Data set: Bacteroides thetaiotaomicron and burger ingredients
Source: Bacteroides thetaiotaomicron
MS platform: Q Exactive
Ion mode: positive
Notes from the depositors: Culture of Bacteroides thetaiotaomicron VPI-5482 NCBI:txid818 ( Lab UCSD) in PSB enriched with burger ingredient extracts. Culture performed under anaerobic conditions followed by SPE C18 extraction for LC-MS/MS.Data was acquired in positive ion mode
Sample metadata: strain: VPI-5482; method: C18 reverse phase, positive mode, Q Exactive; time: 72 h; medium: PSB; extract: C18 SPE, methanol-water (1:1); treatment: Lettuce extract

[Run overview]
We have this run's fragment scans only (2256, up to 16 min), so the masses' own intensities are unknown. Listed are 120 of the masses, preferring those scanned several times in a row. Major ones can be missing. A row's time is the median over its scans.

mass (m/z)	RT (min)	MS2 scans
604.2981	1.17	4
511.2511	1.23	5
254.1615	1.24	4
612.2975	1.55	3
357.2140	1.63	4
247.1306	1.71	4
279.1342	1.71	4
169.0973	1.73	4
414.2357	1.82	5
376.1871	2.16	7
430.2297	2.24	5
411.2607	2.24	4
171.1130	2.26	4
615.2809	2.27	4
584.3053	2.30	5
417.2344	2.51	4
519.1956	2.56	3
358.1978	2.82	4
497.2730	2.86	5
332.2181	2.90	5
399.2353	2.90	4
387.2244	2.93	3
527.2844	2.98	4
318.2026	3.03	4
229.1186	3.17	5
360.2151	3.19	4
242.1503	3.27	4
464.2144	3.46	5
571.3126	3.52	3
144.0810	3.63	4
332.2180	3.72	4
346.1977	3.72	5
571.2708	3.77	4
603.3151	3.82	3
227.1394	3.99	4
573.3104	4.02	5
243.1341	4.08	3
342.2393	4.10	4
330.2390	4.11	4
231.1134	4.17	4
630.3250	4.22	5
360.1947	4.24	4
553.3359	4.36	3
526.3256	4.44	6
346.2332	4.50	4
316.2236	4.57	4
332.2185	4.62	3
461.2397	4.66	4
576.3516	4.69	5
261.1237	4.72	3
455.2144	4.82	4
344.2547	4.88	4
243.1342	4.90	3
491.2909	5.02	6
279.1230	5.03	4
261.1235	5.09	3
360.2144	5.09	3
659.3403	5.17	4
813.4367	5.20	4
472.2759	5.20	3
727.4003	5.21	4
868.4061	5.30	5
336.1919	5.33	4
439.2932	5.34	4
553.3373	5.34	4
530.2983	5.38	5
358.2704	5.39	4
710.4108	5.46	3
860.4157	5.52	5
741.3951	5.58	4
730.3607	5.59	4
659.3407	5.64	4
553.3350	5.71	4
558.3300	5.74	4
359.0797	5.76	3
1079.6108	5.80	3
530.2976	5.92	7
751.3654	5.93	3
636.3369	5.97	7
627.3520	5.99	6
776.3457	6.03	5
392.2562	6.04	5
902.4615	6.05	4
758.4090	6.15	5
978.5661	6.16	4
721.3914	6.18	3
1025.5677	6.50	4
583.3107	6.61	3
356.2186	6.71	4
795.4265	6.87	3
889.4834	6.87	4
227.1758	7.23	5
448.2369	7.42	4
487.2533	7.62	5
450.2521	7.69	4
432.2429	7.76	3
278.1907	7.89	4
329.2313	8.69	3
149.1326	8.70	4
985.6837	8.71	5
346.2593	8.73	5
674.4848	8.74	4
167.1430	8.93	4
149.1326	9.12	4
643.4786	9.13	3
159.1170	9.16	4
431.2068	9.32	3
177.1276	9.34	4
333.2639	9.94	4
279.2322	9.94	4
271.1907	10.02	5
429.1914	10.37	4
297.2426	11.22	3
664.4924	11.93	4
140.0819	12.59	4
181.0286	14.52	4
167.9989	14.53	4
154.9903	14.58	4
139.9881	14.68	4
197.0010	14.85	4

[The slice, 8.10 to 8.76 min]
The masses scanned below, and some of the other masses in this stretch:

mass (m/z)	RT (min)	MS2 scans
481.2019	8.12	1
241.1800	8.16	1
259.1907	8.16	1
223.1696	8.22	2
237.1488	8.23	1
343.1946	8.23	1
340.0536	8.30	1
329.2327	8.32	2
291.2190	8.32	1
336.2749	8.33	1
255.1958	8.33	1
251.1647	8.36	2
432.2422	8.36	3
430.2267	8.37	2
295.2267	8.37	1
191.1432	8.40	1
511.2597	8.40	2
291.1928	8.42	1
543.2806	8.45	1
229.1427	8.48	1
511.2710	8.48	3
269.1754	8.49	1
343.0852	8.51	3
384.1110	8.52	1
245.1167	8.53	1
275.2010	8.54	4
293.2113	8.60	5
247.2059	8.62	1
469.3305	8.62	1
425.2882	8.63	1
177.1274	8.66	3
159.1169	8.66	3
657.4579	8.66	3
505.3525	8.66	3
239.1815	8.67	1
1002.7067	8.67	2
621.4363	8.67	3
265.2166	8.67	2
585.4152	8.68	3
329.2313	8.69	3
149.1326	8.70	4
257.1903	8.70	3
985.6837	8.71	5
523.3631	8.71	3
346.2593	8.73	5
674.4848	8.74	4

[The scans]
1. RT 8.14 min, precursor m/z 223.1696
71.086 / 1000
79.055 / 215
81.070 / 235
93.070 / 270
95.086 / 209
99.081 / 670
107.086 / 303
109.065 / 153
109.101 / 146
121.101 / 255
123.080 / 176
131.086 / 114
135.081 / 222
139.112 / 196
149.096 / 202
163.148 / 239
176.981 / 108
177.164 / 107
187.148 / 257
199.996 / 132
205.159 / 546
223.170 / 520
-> The ion is C14H23O2+. Estimated probability 0.99.
Peak assignments:
223.170 C14H23O2+ (precursor)
205.159 C14H21O+ (loss of H2O)
187.148 C14H19+ (loss of 2 H2O)
177.164 C13H21+ (loss of CH2O2)
163.148 C12H19+ (loss of C2H4O2)
149.096 C10H13O+ (loss of C4H10O)
139.112 C9H15O+ (loss of C5H8O)
135.081 C9H11O+ (loss of C5H12O)
123.080 C8H11O+
121.101 C9H13+
109.101 C8H13+
109.065 C7H9O+
107.086 C8H11+
99.081 C6H11O+
95.086 C7H11+
93.070 C7H9+
81.070 C6H9+
79.055 C6H7+
71.086 C5H11+

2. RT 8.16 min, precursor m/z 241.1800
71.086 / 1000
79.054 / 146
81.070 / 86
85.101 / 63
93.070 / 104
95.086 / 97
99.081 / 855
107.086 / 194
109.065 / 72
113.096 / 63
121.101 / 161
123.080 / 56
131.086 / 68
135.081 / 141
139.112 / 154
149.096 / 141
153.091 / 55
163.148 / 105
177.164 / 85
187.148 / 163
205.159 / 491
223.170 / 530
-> A weak lead: FA 14:2;O, C14H24O3, [M+H]+. Estimated probability 0.58.
Peak assignments:
223.170 C14H23O2+ (loss of H2O)
205.159 C14H21O+ (loss of 2 H2O)
187.148 C14H19+ (loss of 3 H2O)
177.164 C13H21+ (loss of CH2O2 + H2O)
163.148 C12H19+ (loss of C2H6O3)
153.091 C9H13O2+ (loss of C5H12O)
139.112 C9H15O+
131.086 C10H11+
123.080 C8H11O+
121.101 C9H13+
113.096 C7H13O+
109.065 C7H9O+
107.086 C8H11+
99.081 C6H11O+
95.086 C7H11+
93.070 C7H9+
85.101 C6H13+
81.070 C6H9+
79.054 C6H7+
71.086 C5H11+

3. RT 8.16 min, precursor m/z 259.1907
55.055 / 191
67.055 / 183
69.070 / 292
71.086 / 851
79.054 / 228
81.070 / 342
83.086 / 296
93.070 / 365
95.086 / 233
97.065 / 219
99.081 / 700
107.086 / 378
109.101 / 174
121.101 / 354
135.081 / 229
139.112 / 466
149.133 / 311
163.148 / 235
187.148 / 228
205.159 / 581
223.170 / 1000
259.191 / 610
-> A weak lead: FA 14:1;O2, C14H26O4, [M+H]+. Estimated probability 0.56.
Peak assignments:
259.191 C14H27O4+ (precursor)
223.170 C14H23O2+ (loss of 2 H2O)
205.159 C14H21O+ (loss of 3 H2O)
187.148 C14H19+
163.148 C12H19+
149.133 C11H17+
139.112 C9H15O+
135.081 C9H11O+
121.101 C9H13+
109.101 C8H13+
107.086 C8H11+
99.081 C6H11O+
97.065 C6H9O+
95.086 C7H11+
93.070 C7H9+
83.086 C6H11+
81.070 C6H9+
79.054 C6H7+
71.086 C5H11+
69.070 C5H9+
67.055 C5H7+
55.055 C4H7+

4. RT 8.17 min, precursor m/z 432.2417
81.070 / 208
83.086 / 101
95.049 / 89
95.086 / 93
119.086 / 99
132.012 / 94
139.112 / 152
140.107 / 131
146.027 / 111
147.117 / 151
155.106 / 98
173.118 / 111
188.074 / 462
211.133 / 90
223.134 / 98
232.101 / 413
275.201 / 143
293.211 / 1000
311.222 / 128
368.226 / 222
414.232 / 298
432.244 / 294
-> Best ion formula, uncertain: C21H38NO6S+. Estimated probability 0.69.
Peak assignments:
432.244 C21H38NO6S+ (precursor)
414.232 C21H36NO5S+ (loss of H2O)
368.226 C20H34NO3S+ (loss of CH2O2 + H2O)
311.222 C18H31O4+
293.211 C18H29O3+
275.201 C18H27O2+
232.101 C10H18NO3S+
223.134 C13H19O3+
211.133 C12H19O3+
188.074 C8H14NO2S+
173.118 C9H17O3+
155.106 C9H15O2+
147.117 C11H15+
146.027 C5H8NO2S+
140.107 C8H14NO+
139.112 C9H15O+
132.012 C4H6NO2S+
119.086 C9H11+
95.086 C7H11+
95.049 C6H7O+
83.086 C6H11+
81.070 C6H9+

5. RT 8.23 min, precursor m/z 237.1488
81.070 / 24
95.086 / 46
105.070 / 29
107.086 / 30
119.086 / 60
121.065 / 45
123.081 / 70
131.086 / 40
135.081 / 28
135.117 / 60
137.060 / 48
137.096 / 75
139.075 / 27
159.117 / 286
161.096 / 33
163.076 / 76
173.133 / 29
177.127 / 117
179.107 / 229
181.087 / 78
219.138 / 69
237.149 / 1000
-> Likely formula C14H20O3 ([M+H]+, ion C14H21O3+). Estimated probability 0.78.
Peak assignments:
237.149 C14H21O3+ (precursor)
219.138 C14H19O2+ (loss of H2O)
181.087 C10H13O3+ (loss of C4H8)
179.107 C11H15O2+ (loss of C3H6O)
177.127 C12H17O+ (loss of C2H4O2)
173.133 C13H17+ (loss of CH2O2 + H2O)
163.076 C10H11O2+ (loss of C4H10O)
161.096 C11H13O+ (loss of C3H8O2)
159.117 C12H15+ (loss of C2H6O3)
139.075 C8H11O2+ (loss of C6H10O)
137.096 C9H13O+
137.060 C8H9O2+
135.117 C10H15+
135.081 C9H11O+
131.086 C10H11+
123.081 C8H11O+
121.065 C8H9O+
119.086 C9H11+
107.086 C8H11+
105.070 C8H9+
95.086 C7H11+
81.070 C6H9+
Ranked candidates for C14H20O3 [M+H]+:
CC(=O)C=C(C)C12OOC(C=C1C)CC2(C)C 26%
CC(=O)C=C(C)C12OC1(C)C1OC1CC2(C)C 5%
CC(=O)C=CC12OC1(C)C1(CCC2(C)C)CO1 3%
other 66%

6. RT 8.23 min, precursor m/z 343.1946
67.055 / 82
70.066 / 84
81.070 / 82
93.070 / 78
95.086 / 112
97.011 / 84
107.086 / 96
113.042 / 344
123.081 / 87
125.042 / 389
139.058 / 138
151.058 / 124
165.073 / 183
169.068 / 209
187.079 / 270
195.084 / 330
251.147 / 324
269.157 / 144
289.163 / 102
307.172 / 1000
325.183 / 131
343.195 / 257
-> Best ion formula, uncertain: C18H31O4S+. Estimated probability 0.51.
Peak assignments:
343.195 C18H31O4S+ (precursor)
325.183 C18H29O3S+ (loss of H2O)
307.172 C18H27O2S+ (loss of 2 H2O)
289.163 C18H25OS+ (loss of 3 H2O)
269.157 C15H25O2S+ (loss of C3H6O2)
251.147 C15H23OS+ (loss of C3H8O3)
195.084 C11H15OS+
187.079 C9H15O2S+
169.068 C9H13OS+
165.073 C10H13S+
151.058 C9H11S+
139.058 C8H11S+
125.042 C7H9S+
123.081 C8H11O+
113.042 C6H9S+
107.086 C8H11+
97.011 C5H5S+
95.086 C7H11+
93.070 C7H9+
81.070 C6H9+
67.055 C5H7+

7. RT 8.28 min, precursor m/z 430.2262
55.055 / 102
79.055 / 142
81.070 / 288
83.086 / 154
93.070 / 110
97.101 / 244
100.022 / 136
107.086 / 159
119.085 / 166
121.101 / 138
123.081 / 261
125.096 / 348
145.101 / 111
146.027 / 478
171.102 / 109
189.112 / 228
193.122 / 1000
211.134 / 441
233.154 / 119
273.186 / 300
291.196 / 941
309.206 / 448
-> Likely formula C21H35NO6S ([M+H]+, ion C21H36NO6S+). Estimated probability 0.78.
Peak assignments:
309.206 C18H29O4+
291.196 C18H27O3+
273.186 C18H25O2+
233.154 C15H21O2+
211.134 C12H19O3+
193.122 C12H17O2+
189.112 C9H17O4+
171.102 C9H15O3+
146.027 C5H8NO2S+
145.101 C11H13+
125.096 C8H13O+
123.081 C8H11O+
121.101 C9H13+
119.085 C9H11+
107.086 C8H11+
100.022 C4H6NS+
97.101 C7H13+
93.070 C7H9+
83.086 C6H11+
81.070 C6H9+
79.055 C6H7+
55.055 C4H7+

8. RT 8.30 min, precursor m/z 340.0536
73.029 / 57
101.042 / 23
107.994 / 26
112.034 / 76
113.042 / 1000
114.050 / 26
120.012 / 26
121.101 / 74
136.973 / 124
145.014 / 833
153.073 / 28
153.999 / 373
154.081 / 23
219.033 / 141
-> Small ions: 121.101 C9H13+, 73.029 C3H5O2+.

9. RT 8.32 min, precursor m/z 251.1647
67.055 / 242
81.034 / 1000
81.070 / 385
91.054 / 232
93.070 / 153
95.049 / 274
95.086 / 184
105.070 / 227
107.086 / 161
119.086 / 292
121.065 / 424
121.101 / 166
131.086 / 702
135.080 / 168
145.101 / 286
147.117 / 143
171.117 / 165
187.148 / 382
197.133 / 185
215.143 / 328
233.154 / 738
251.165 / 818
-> The ion is C15H23O3+. Estimated probability 1.00.
Peak assignments:
251.165 C15H23O3+ (precursor)
233.154 C15H21O2+ (loss of H2O)
215.143 C15H19O+ (loss of 2 H2O)
197.133 C15H17+ (loss of 3 H2O)
187.148 C14H19+ (loss of CH2O2 + H2O)
171.117 C13H15+
147.117 C11H15+
145.101 C11H13+
135.080 C9H11O+
131.086 C10H11+
121.101 C9H13+
121.065 C8H9O+
119.086 C9H11+
107.086 C8H11+
105.070 C8H9+
95.086 C7H11+
95.049 C6H7O+
93.070 C7H9+
91.054 C7H7+
81.070 C6H9+
81.034 C5H5O+
67.055 C5H7+

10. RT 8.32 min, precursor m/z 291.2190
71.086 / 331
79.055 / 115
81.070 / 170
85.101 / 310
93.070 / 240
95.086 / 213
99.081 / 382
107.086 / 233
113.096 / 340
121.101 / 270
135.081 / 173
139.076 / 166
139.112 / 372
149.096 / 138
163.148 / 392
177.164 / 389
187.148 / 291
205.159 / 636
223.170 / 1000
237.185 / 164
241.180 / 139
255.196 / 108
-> Small ions: 113.096 C7H13O+, 99.081 C6H11O+, 85.101 C6H13+, 81.070 C6H9+, 79.055 C6H7+, 71.086 C5H11+.

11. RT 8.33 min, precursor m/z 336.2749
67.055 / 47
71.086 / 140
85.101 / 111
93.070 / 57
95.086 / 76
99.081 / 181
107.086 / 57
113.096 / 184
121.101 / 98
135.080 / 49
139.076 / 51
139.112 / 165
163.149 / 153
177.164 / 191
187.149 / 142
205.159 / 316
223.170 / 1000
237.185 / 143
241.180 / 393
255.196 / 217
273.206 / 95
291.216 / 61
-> Likely formula C17H34O5 ([M+NH4]+, ion C17H38NO5+). Estimated probability 0.78.
Peak assignments:
291.216 C15H31O5+ (loss of C2H7N)
273.206 C15H29O4+
255.196 C15H27O3+
241.180 C14H25O3+
237.185 C15H25O2+
223.170 C14H23O2+
205.159 C14H21O+
177.164 C13H21+
163.149 C12H19+
139.112 C9H15O+
139.076 C8H11O2+
135.080 C9H11O+
121.101 C9H13+
113.096 C7H13O+
107.086 C8H11+
99.081 C6H11O+
95.086 C7H11+
93.070 C7H9+
85.101 C6H13+
71.086 C5H11+
67.055 C5H7+

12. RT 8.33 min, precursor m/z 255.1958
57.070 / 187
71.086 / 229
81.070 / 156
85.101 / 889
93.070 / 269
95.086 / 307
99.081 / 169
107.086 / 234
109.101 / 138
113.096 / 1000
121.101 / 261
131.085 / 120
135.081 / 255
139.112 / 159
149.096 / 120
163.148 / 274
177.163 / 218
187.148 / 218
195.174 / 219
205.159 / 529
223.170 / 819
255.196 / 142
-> The ion is C15H27O3+. Estimated probability 1.00.
Peak assignments:
255.196 C15H27O3+ (precursor)
223.170 C14H23O2+ (loss of CH4O)
205.159 C14H21O+
195.174 C13H23O+ (loss of C2H4O2)
187.148 C14H19+
177.163 C13H21+ (loss of C2H6O3)
163.148 C12H19+ (loss of C3H8O3)
139.112 C9H15O+
135.081 C9H11O+
131.085 C10H11+
121.101 C9H13+
113.096 C7H13O+
109.101 C8H13+
107.086 C8H11+
99.081 C6H11O+
95.086 C7H11+
93.070 C7H9+
85.101 C6H13+
81.070 C6H9+
71.086 C5H11+
57.070 C4H9+

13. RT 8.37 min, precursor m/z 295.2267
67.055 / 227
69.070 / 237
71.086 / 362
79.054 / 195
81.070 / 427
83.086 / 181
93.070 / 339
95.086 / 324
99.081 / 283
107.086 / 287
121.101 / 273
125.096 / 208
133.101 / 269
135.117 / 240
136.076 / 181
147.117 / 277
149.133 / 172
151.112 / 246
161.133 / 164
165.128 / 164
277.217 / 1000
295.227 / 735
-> The ion is C18H31O3+. Estimated probability 1.00.
Peak assignments:
295.227 C18H31O3+ (precursor)
277.217 C18H29O2+ (loss of H2O)
165.128 C11H17O+
161.133 C12H17+
151.112 C10H15O+
149.133 C11H17+
147.117 C11H15+
135.117 C10H15+
133.101 C10H13+
125.096 C8H13O+
121.101 C9H13+
107.086 C8H11+
99.081 C6H11O+
95.086 C7H11+
93.070 C7H9+
83.086 C6H11+
81.070 C6H9+
79.054 C6H7+
71.086 C5H11+
69.070 C5H9+
67.055 C5H7+

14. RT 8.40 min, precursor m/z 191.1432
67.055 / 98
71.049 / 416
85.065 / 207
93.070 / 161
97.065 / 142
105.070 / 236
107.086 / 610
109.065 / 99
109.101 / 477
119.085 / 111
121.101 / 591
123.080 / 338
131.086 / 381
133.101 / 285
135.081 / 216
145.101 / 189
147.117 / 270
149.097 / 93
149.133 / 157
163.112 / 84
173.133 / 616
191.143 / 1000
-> The ion is C13H19O+. Estimated probability 1.00.
Peak assignments:
191.143 C13H19O+ (precursor)
173.133 C13H17+ (loss of H2O)
163.112 C11H15O+ (loss of C2H4)
149.133 C11H17+ (loss of C2H2O)
149.097 C10H13O+ (loss of C3H6)
147.117 C11H15+ (loss of C2H4O)
145.101 C11H13+ (loss of C2H6O)
135.081 C9H11O+ (loss of C4H8)
133.101 C10H13+ (loss of C3H6O)
131.086 C10H11+ (loss of C3H8O)
123.080 C8H11O+ (loss of C5H8)
121.101 C9H13+ (loss of C4H6O)
119.085 C9H11+ (loss of C4H8O)
109.101 C8H13+ (loss of C5H6O)
109.065 C7H9O+ (loss of C6H10)
107.086 C8H11+ (loss of C5H8O)
105.070 C8H9+ (loss of C5H10O)
97.065 C6H9O+ (loss of C7H10)
93.070 C7H9+ (loss of C6H10O)
85.065 C5H9O+
71.049 C4H7O+
67.055 C5H7+
Ranked candidates for C13H18O [M+H]+:
4-(2,6,6-trimethylcyclohex-2-en-1-ylidene)but-3-en-2-one, CC(=O)C=C=C1C(C)=CCCC1(C)C 25%
4-(6,6-dimethyl-2-bicyclo[3.1.1]hept-2-enyl)but-3-en-2-one, CC(=O)C=CC1=CCC2CC1C2(C)C 7%
6,10-dimethylundeca-3,5,7,9-tetraen-2-one, CC(=O)C=CC=C(C)C=CC=C(C)C 4%
CC(=O)C=CC1=C(C)CC2C1C2(C)C 4%
other 60%

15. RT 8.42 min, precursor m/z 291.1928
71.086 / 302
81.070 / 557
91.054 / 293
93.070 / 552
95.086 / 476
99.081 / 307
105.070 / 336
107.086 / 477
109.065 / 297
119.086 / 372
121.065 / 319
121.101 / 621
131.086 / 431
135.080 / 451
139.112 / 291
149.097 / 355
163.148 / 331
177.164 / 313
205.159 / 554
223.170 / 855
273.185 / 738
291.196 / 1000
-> Best ion formula, uncertain: C18H27O3+. Estimated probability 0.80.
Peak assignments:
291.196 C18H27O3+ (precursor)
273.185 C18H25O2+ (loss of H2O)
223.170 C14H23O2+ (loss of C4H4O)
205.159 C14H21O+ (loss of C4H6O2)
177.164 C13H21+
163.148 C12H19+
149.097 C10H13O+
139.112 C9H15O+
135.080 C9H11O+
131.086 C10H11+
121.101 C9H13+
121.065 C8H9O+
119.086 C9H11+
109.065 C7H9O+
107.086 C8H11+
105.070 C8H9+
99.081 C6H11O+
95.086 C7H11+
93.070 C7H9+
91.054 C7H7+
81.070 C6H9+
71.086 C5H11+

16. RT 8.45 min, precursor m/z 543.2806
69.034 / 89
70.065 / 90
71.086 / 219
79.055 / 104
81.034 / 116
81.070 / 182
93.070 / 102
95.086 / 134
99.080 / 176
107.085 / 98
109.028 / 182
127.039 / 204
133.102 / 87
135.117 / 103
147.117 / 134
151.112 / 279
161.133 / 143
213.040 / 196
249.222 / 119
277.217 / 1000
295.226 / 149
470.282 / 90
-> Best ion formula, uncertain: C27H43O11+. Estimated probability 0.88.
Peak assignments:
295.226 C18H31O3+
277.217 C18H29O2+
249.222 C17H29O+
213.040 C9H9O6+
161.133 C12H17+
151.112 C10H15O+
147.117 C11H15+
135.117 C10H15+
133.102 C10H13+
127.039 C6H7O3+
109.028 C6H5O2+
107.085 C8H11+
99.080 C6H11O+
95.086 C7H11+
93.070 C7H9+
81.070 C6H9+
81.034 C5H5O+
79.055 C6H7+
71.086 C5H11+
69.034 C4H5O+

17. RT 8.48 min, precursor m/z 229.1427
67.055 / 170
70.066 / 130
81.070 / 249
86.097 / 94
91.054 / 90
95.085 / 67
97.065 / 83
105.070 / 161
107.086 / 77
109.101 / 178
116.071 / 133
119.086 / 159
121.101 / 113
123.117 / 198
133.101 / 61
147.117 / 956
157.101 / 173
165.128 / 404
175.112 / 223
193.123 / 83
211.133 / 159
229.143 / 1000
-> Mass differences fit H2O to 211.133, 3 H2O to 175.112, CH2O2 + H2O to 165.128. Small ions: 165.128 C11H17O+, 123.117 C9H15+, 121.101 C9H13+, 109.101 C8H13+, 107.086 C8H11+, 97.065 C6H9O+, 95.085 C7H11+, 86.097 C5H12N+, 81.070 C6H9+, 70.066 C4H8N+, 67.055 C5H7+.

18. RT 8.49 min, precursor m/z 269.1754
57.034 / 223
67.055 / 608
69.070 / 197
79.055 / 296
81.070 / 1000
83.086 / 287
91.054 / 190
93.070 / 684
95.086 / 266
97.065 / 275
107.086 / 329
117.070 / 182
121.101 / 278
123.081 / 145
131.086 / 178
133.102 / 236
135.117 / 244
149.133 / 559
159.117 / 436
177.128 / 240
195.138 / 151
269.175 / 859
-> The ion is C15H25O4+. Estimated probability 1.00.
Peak assignments:
269.175 C15H25O4+ (precursor)
195.138 C12H19O2+ (loss of C3H6O2)
177.128 C12H17O+ (loss of C3H8O3)
159.117 C12H15+
149.133 C11H17+
135.117 C10H15+
133.102 C10H13+
131.086 C10H11+
123.081 C8H11O+
121.101 C9H13+
117.070 C9H9+
107.086 C8H11+
97.065 C6H9O+
95.086 C7H11+
93.070 C7H9+
91.054 C7H7+
83.086 C6H11+
81.070 C6H9+
79.055 C6H7+
69.070 C5H9+
67.055 C5H7+
57.034 C3H5O+

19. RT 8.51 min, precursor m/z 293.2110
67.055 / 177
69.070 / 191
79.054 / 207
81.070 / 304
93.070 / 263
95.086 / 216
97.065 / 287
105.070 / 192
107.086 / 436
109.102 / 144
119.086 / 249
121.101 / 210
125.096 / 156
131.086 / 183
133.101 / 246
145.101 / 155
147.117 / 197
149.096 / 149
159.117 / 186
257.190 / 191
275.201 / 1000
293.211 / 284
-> The ion is C18H29O3+. Estimated probability 1.00. Likely class: Fatty Acyls.
Peak assignments:
293.211 C18H29O3+ (precursor)
275.201 C18H27O2+ (loss of H2O)
257.190 C18H25O+ (loss of 2 H2O)
159.117 C12H15+
149.096 C10H13O+
147.117 C11H15+
145.101 C11H13+
133.101 C10H13+
131.086 C10H11+
125.096 C8H13O+
121.101 C9H13+
119.086 C9H11+
109.102 C8H13+
107.086 C8H11+
105.070 C8H9+
97.065 C6H9O+
95.086 C7H11+
93.070 C7H9+
81.070 C6H9+
79.054 C6H7+
69.070 C5H9+
67.055 C5H7+

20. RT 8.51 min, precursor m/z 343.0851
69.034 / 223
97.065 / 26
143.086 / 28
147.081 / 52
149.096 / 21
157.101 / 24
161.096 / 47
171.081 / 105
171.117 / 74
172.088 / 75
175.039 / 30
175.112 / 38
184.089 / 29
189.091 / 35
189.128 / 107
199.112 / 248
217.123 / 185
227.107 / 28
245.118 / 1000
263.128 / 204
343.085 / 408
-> Likely formula C15H18O7S ([M+H]+, ion C15H19O7S+). Estimated probability 0.93.
Peak assignments:
343.085 C15H19O7S+ (precursor)
263.128 C15H19O4+ (loss of SO3)
245.118 C15H17O3+ (loss of H2O4S)
217.123 C14H17O2+
199.112 C14H15O+
189.128 C13H17O+
171.117 C13H15+
171.081 C12H11O+
161.096 C11H13O+
147.081 C10H11O+
69.034 C4H5O+
Ranked candidates for C15H18O7S [M+H]+:
8-deacetylmatricarin-8-sulfate, CC1=CC(=O)C2=C(C)CC(OS(=O)(=O)O)C3C(C)C(=O)OC3C12 14%
other 86%

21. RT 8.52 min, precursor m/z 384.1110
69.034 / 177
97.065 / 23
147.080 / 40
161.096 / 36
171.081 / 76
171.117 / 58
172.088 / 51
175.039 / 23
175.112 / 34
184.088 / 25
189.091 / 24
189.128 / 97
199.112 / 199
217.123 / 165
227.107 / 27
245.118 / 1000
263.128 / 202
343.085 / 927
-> Best ion formula, uncertain: C17H22NO7S+. This ion alone may not settle the call. Estimated probability 0.84.
Peak assignments:
343.085 C15H19O7S+ (loss of C2H3N)
263.128 C15H19O4+
245.118 C15H17O3+
217.123 C14H17O2+
199.112 C14H15O+
189.128 C13H17O+
171.117 C13H15+
171.081 C12H11O+
69.034 C4H5O+

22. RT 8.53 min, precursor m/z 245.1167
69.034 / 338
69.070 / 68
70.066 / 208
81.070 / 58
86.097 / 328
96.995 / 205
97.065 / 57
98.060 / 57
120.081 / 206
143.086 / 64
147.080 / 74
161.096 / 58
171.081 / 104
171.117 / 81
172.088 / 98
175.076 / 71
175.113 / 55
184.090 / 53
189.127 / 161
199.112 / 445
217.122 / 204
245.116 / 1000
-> Mass differences fit CO to 217.122, CH2O2 to 199.112, C2H2O3 to 171.117. Small ions: 171.117 C13H15+, 147.080 C10H11O+, 143.086 C11H11+, 120.081 C8H10N+, 98.060 C5H8NO+, 97.065 C6H9O+, 86.097 C5H12N+, 81.070 C6H9+, 70.066 C4H8N+, 69.070 C5H9+, 69.034 C4H5O+. Possible markers: 120.081 (phenylalanine immonium), 86.097 (leucine or isoleucine immonium), 70.066 (proline immonium).

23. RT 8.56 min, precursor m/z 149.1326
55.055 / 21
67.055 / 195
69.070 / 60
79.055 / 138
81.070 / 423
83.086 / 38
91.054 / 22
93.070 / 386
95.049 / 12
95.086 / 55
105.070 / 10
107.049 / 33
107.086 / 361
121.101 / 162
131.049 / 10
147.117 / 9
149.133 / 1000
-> The ion is C11H17+. Estimated probability 1.00.
Peak assignments:
149.133 C11H17+ (precursor)
121.101 C9H13+ (loss of C2H4)
107.086 C8H11+ (loss of C3H6)
95.086 C7H11+ (loss of C4H6)
93.070 C7H9+ (loss of C4H8)
91.054 C7H7+ (loss of C4H10)
83.086 C6H11+ (loss of C5H6)
81.070 C6H9+ (loss of C5H8)
79.055 C6H7+ (loss of C5H10)
69.070 C5H9+ (loss of C6H8)
67.055 C5H7+ (loss of C6H10)
55.055 C4H7+ (loss of C7H10)

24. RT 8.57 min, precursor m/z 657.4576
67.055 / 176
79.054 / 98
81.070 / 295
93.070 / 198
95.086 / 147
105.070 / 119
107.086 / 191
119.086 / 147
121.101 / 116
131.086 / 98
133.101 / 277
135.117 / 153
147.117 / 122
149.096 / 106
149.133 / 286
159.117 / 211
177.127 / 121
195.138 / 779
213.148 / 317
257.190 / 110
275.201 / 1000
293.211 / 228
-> The ion is C36H65O10+. Estimated probability 0.98. Likely class: Fatty Acyls.
Peak assignments:
293.211 C18H29O3+
275.201 C18H27O2+
257.190 C18H25O+
213.148 C12H21O3+
195.138 C12H19O2+
177.127 C12H17O+
159.117 C12H15+
149.133 C11H17+
149.096 C10H13O+
147.117 C11H15+
135.117 C10H15+
133.101 C10H13+
131.086 C10H11+
121.101 C9H13+
119.086 C9H11+
107.086 C8H11+
105.070 C8H9+
95.086 C7H11+
93.070 C7H9+
81.070 C6H9+
79.054 C6H7+
67.055 C5H7+

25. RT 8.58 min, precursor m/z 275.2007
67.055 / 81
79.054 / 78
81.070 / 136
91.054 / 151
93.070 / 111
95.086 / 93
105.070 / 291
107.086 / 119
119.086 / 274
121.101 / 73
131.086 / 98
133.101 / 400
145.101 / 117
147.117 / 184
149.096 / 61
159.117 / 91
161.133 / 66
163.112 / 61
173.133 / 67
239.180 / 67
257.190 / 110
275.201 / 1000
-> The ion is C18H27O2+. Estimated probability 1.00. Likely class: Fatty Acyls. Possibly formed in the source.
Peak assignments:
275.201 C18H27O2+ (precursor)
257.190 C18H25O+ (loss of H2O)
239.180 C18H23+ (loss of 2 H2O)
173.133 C13H17+
163.112 C11H15O+
161.133 C12H17+
159.117 C12H15+
149.096 C10H13O+
147.117 C11H15+
145.101 C11H13+
133.101 C10H13+
131.086 C10H11+
121.101 C9H13+
119.086 C9H11+
107.086 C8H11+
105.070 C8H9+
95.086 C7H11+
93.070 C7H9+
91.054 C7H7+
81.070 C6H9+
79.054 C6H7+
67.055 C5H7+

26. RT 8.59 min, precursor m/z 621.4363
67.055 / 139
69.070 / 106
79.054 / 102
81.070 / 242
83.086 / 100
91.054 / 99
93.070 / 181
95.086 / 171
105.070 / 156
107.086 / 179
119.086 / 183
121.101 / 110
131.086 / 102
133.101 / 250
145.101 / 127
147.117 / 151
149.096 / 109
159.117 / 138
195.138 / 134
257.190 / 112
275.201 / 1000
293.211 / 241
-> The ion is C36H61O8+. Estimated probability 0.98.
Peak assignments:
293.211 C18H29O3+
275.201 C18H27O2+
257.190 C18H25O+
195.138 C12H19O2+
159.117 C12H15+
149.096 C10H13O+
147.117 C11H15+
145.101 C11H13+
133.101 C10H13+
131.086 C10H11+
121.101 C9H13+
119.086 C9H11+
107.086 C8H11+
105.070 C8H9+
95.086 C7H11+
93.070 C7H9+
91.054 C7H7+
83.086 C6H11+
81.070 C6H9+
79.054 C6H7+
69.070 C5H9+
67.055 C5H7+

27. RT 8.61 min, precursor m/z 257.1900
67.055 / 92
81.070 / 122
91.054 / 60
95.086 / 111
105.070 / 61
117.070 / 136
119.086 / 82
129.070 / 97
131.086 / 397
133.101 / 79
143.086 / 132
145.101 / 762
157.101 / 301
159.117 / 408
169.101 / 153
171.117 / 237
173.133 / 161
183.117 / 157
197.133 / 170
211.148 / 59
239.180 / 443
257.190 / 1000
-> The ion is C18H25O+. Estimated probability 1.00.
Peak assignments:
257.190 C18H25O+ (precursor)
239.180 C18H23+ (loss of H2O)
211.148 C16H19+ (loss of C2H6O)
197.133 C15H17+ (loss of C3H8O)
183.117 C14H15+ (loss of C4H10O)
173.133 C13H17+ (loss of C5H8O)
171.117 C13H15+ (loss of C5H10O)
169.101 C13H13+ (loss of C5H12O)
159.117 C12H15+ (loss of C6H10O)
157.101 C12H13+
145.101 C11H13+
143.086 C11H11+
133.101 C10H13+
131.086 C10H11+
129.070 C10H9+
119.086 C9H11+
117.070 C9H9+
105.070 C8H9+
95.086 C7H11+
91.054 C7H7+
81.070 C6H9+
67.055 C5H7+

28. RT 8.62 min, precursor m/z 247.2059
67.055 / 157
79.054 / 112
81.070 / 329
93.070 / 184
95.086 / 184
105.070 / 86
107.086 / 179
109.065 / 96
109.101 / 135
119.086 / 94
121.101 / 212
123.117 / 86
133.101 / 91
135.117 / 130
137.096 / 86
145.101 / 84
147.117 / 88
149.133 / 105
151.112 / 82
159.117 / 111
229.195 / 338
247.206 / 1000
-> A weak lead: FA 17:3, C17H28O2, [M+H-H2O]+. Estimated probability 0.69.
Peak assignments:
247.206 C17H27O+ (precursor)
229.195 C17H25+ (loss of H2O)
159.117 C12H15+ (loss of C5H12O)
151.112 C10H15O+ (loss of C7H12)
149.133 C11H17+ (loss of C6H10O)
147.117 C11H15+
145.101 C11H13+
137.096 C9H13O+
135.117 C10H15+
133.101 C10H13+
123.117 C9H15+
121.101 C9H13+
119.086 C9H11+
109.101 C8H13+
109.065 C7H9O+
107.086 C8H11+
105.070 C8H9+
95.086 C7H11+
93.070 C7H9+
81.070 C6H9+
79.054 C6H7+
67.055 C5H7+

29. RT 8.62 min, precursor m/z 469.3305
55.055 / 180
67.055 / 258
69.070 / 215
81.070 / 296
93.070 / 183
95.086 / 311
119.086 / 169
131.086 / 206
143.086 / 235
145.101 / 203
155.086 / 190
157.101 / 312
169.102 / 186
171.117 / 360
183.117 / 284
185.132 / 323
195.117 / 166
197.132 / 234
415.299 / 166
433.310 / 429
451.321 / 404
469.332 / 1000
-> Best ion formula, uncertain: C30H45O4+. Estimated probability 0.76.
Peak assignments:
469.332 C30H45O4+ (precursor)
451.321 C30H43O3+ (loss of H2O)
433.310 C30H41O2+ (loss of 2 H2O)
415.299 C30H39O+ (loss of 3 H2O)
197.132 C15H17+
195.117 C15H15+
185.132 C14H17+
183.117 C14H15+
171.117 C13H15+
169.102 C13H13+
157.101 C12H13+
155.086 C12H11+
145.101 C11H13+
143.086 C11H11+
131.086 C10H11+
119.086 C9H11+
95.086 C7H11+
93.070 C7H9+
81.070 C6H9+
69.070 C5H9+
67.055 C5H7+
55.055 C4H7+

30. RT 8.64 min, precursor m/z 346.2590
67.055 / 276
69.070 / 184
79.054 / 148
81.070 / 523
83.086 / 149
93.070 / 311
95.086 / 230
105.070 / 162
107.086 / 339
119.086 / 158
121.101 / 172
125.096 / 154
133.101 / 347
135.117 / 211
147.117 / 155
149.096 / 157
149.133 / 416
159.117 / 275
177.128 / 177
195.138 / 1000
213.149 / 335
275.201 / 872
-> Likely formula C18H32O5 ([M+NH4]+, ion C18H36NO5+). Estimated probability 0.97. Likely class: Fatty Acyls.
Peak assignments:
275.201 C18H27O2+
213.149 C12H21O3+
177.128 C12H17O+
159.117 C12H15+
149.133 C11H17+
149.096 C10H13O+
147.117 C11H15+
135.117 C10H15+
133.101 C10H13+
125.096 C8H13O+
121.101 C9H13+
119.086 C9H11+
107.086 C8H11+
105.070 C8H9+
95.086 C7H11+
93.070 C7H9+
83.086 C6H11+
81.070 C6H9+
79.054 C6H7+
69.070 C5H9+
67.055 C5H7+

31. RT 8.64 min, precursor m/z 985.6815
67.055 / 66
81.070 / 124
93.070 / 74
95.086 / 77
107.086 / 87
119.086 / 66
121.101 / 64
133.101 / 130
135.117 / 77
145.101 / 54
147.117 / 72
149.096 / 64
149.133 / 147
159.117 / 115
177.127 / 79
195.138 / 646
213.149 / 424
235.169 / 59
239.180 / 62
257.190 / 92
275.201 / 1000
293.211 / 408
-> Small ions: 159.117 C12H15+, 149.133 C11H17+, 149.096 C10H13O+, 147.117 C11H15+, 145.101 C11H13+, 135.117 C10H15+, 133.101 C10H13+, 121.101 C9H13+, 119.086 C9H11+, 107.086 C8H11+, 95.086 C7H11+, 93.070 C7H9+, 81.070 C6H9+, 67.055 C5H7+.

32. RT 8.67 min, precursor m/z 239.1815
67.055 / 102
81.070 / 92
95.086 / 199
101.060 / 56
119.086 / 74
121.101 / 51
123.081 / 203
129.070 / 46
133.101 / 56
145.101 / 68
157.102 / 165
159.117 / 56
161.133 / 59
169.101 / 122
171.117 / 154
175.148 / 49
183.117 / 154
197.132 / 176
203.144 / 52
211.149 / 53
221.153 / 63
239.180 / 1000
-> Best ion formula, uncertain: C18H23+. Estimated probability 0.74.
Peak assignments:
239.180 C18H23+ (precursor)
211.149 C16H19+ (loss of C2H4)
197.132 C15H17+ (loss of C3H6)
183.117 C14H15+ (loss of C4H8)
175.148 C13H19+ (loss of C5H4)
171.117 C13H15+ (loss of C5H8)
169.101 C13H13+ (loss of C5H10)
161.133 C12H17+ (loss of C6H6)
159.117 C12H15+ (loss of C6H8)
157.102 C12H13+ (loss of C6H10)
145.101 C11H13+ (loss of C7H10)
133.101 C10H13+
129.070 C10H9+
121.101 C9H13+
119.086 C9H11+
95.086 C7H11+
81.070 C6H9+
67.055 C5H7+

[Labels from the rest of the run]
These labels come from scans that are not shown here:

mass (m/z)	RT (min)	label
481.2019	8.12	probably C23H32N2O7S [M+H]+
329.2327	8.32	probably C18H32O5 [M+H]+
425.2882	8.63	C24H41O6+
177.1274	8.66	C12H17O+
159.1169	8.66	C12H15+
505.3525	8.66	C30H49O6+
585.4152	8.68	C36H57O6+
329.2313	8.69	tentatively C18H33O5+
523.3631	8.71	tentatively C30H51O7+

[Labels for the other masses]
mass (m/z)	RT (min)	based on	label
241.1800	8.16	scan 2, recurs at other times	tentatively FA 14:2;O, C14H24O3 [M+H]+ (perhaps background, or a peak's tail)
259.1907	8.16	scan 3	tentatively FA 14:1;O2, C14H26O4 [M+H]+
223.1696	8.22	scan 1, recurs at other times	C14H23O2+ (perhaps background, or a peak's tail)
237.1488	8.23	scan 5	probably C14H20O3 [M+H]+
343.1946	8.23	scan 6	tentatively C18H31O4S+
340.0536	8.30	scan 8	not assigned
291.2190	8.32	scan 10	not assigned
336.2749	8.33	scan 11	probably C17H34O5 [M+NH4]+
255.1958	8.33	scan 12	C15H27O3+
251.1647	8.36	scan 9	C15H23O3+
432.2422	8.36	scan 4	tentatively C21H38NO6S+
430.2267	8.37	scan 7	probably C21H35NO6S [M+H]+
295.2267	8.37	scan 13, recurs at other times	C18H31O3+ (perhaps background, or a peak's tail)
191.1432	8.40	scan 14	C13H19O+
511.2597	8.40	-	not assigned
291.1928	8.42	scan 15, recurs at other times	tentatively C18H27O3+ (perhaps background, or a peak's tail)
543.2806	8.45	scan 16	tentatively C27H43O11+
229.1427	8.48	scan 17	not assigned
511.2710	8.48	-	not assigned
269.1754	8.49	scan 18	C15H25O4+
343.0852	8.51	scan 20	probably C15H18O7S [M+H]+
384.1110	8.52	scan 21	tentatively C17H22NO7S+
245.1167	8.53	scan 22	not assigned
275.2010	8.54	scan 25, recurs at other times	C18H27O2+ (perhaps background, or a peak's tail)
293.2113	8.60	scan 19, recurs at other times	C18H29O3+ (perhaps background, or a peak's tail)
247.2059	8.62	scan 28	tentatively FA 17:3, C17H28O2 [M+H-H2O]+
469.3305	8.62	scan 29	tentatively C30H45O4+
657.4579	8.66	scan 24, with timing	probably [2M+H]+ of the molecule that gives 346.2593 (C18H32O5)
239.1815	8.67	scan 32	tentatively C18H23+
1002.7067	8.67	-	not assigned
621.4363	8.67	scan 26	C36H61O8+
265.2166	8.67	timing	probably [M+H]+ of the molecule that gives 247.2059 (tentatively FA 17:3)
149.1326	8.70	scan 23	C11H17+
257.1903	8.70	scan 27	C18H25O+
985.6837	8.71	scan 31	not assigned
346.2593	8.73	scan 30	probably C18H32O5 [M+NH4]+
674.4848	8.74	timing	probably [2M+NH4]+ of the molecule that gives 346.2593 (C18H32O5)

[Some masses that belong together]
- At 8.62 min, 2 masses probably come from one molecule, tentatively FA 17:3 (C17H28O2): 247.2059 [M+H-H2O]+ and 265.2166 [M+H]+.
- At 8.73 min, 3 masses probably come from one molecule, C18H32O5: 346.2593 [M+NH4]+, 657.4579 [2M+H]+ and 674.4848 [2M+NH4]+.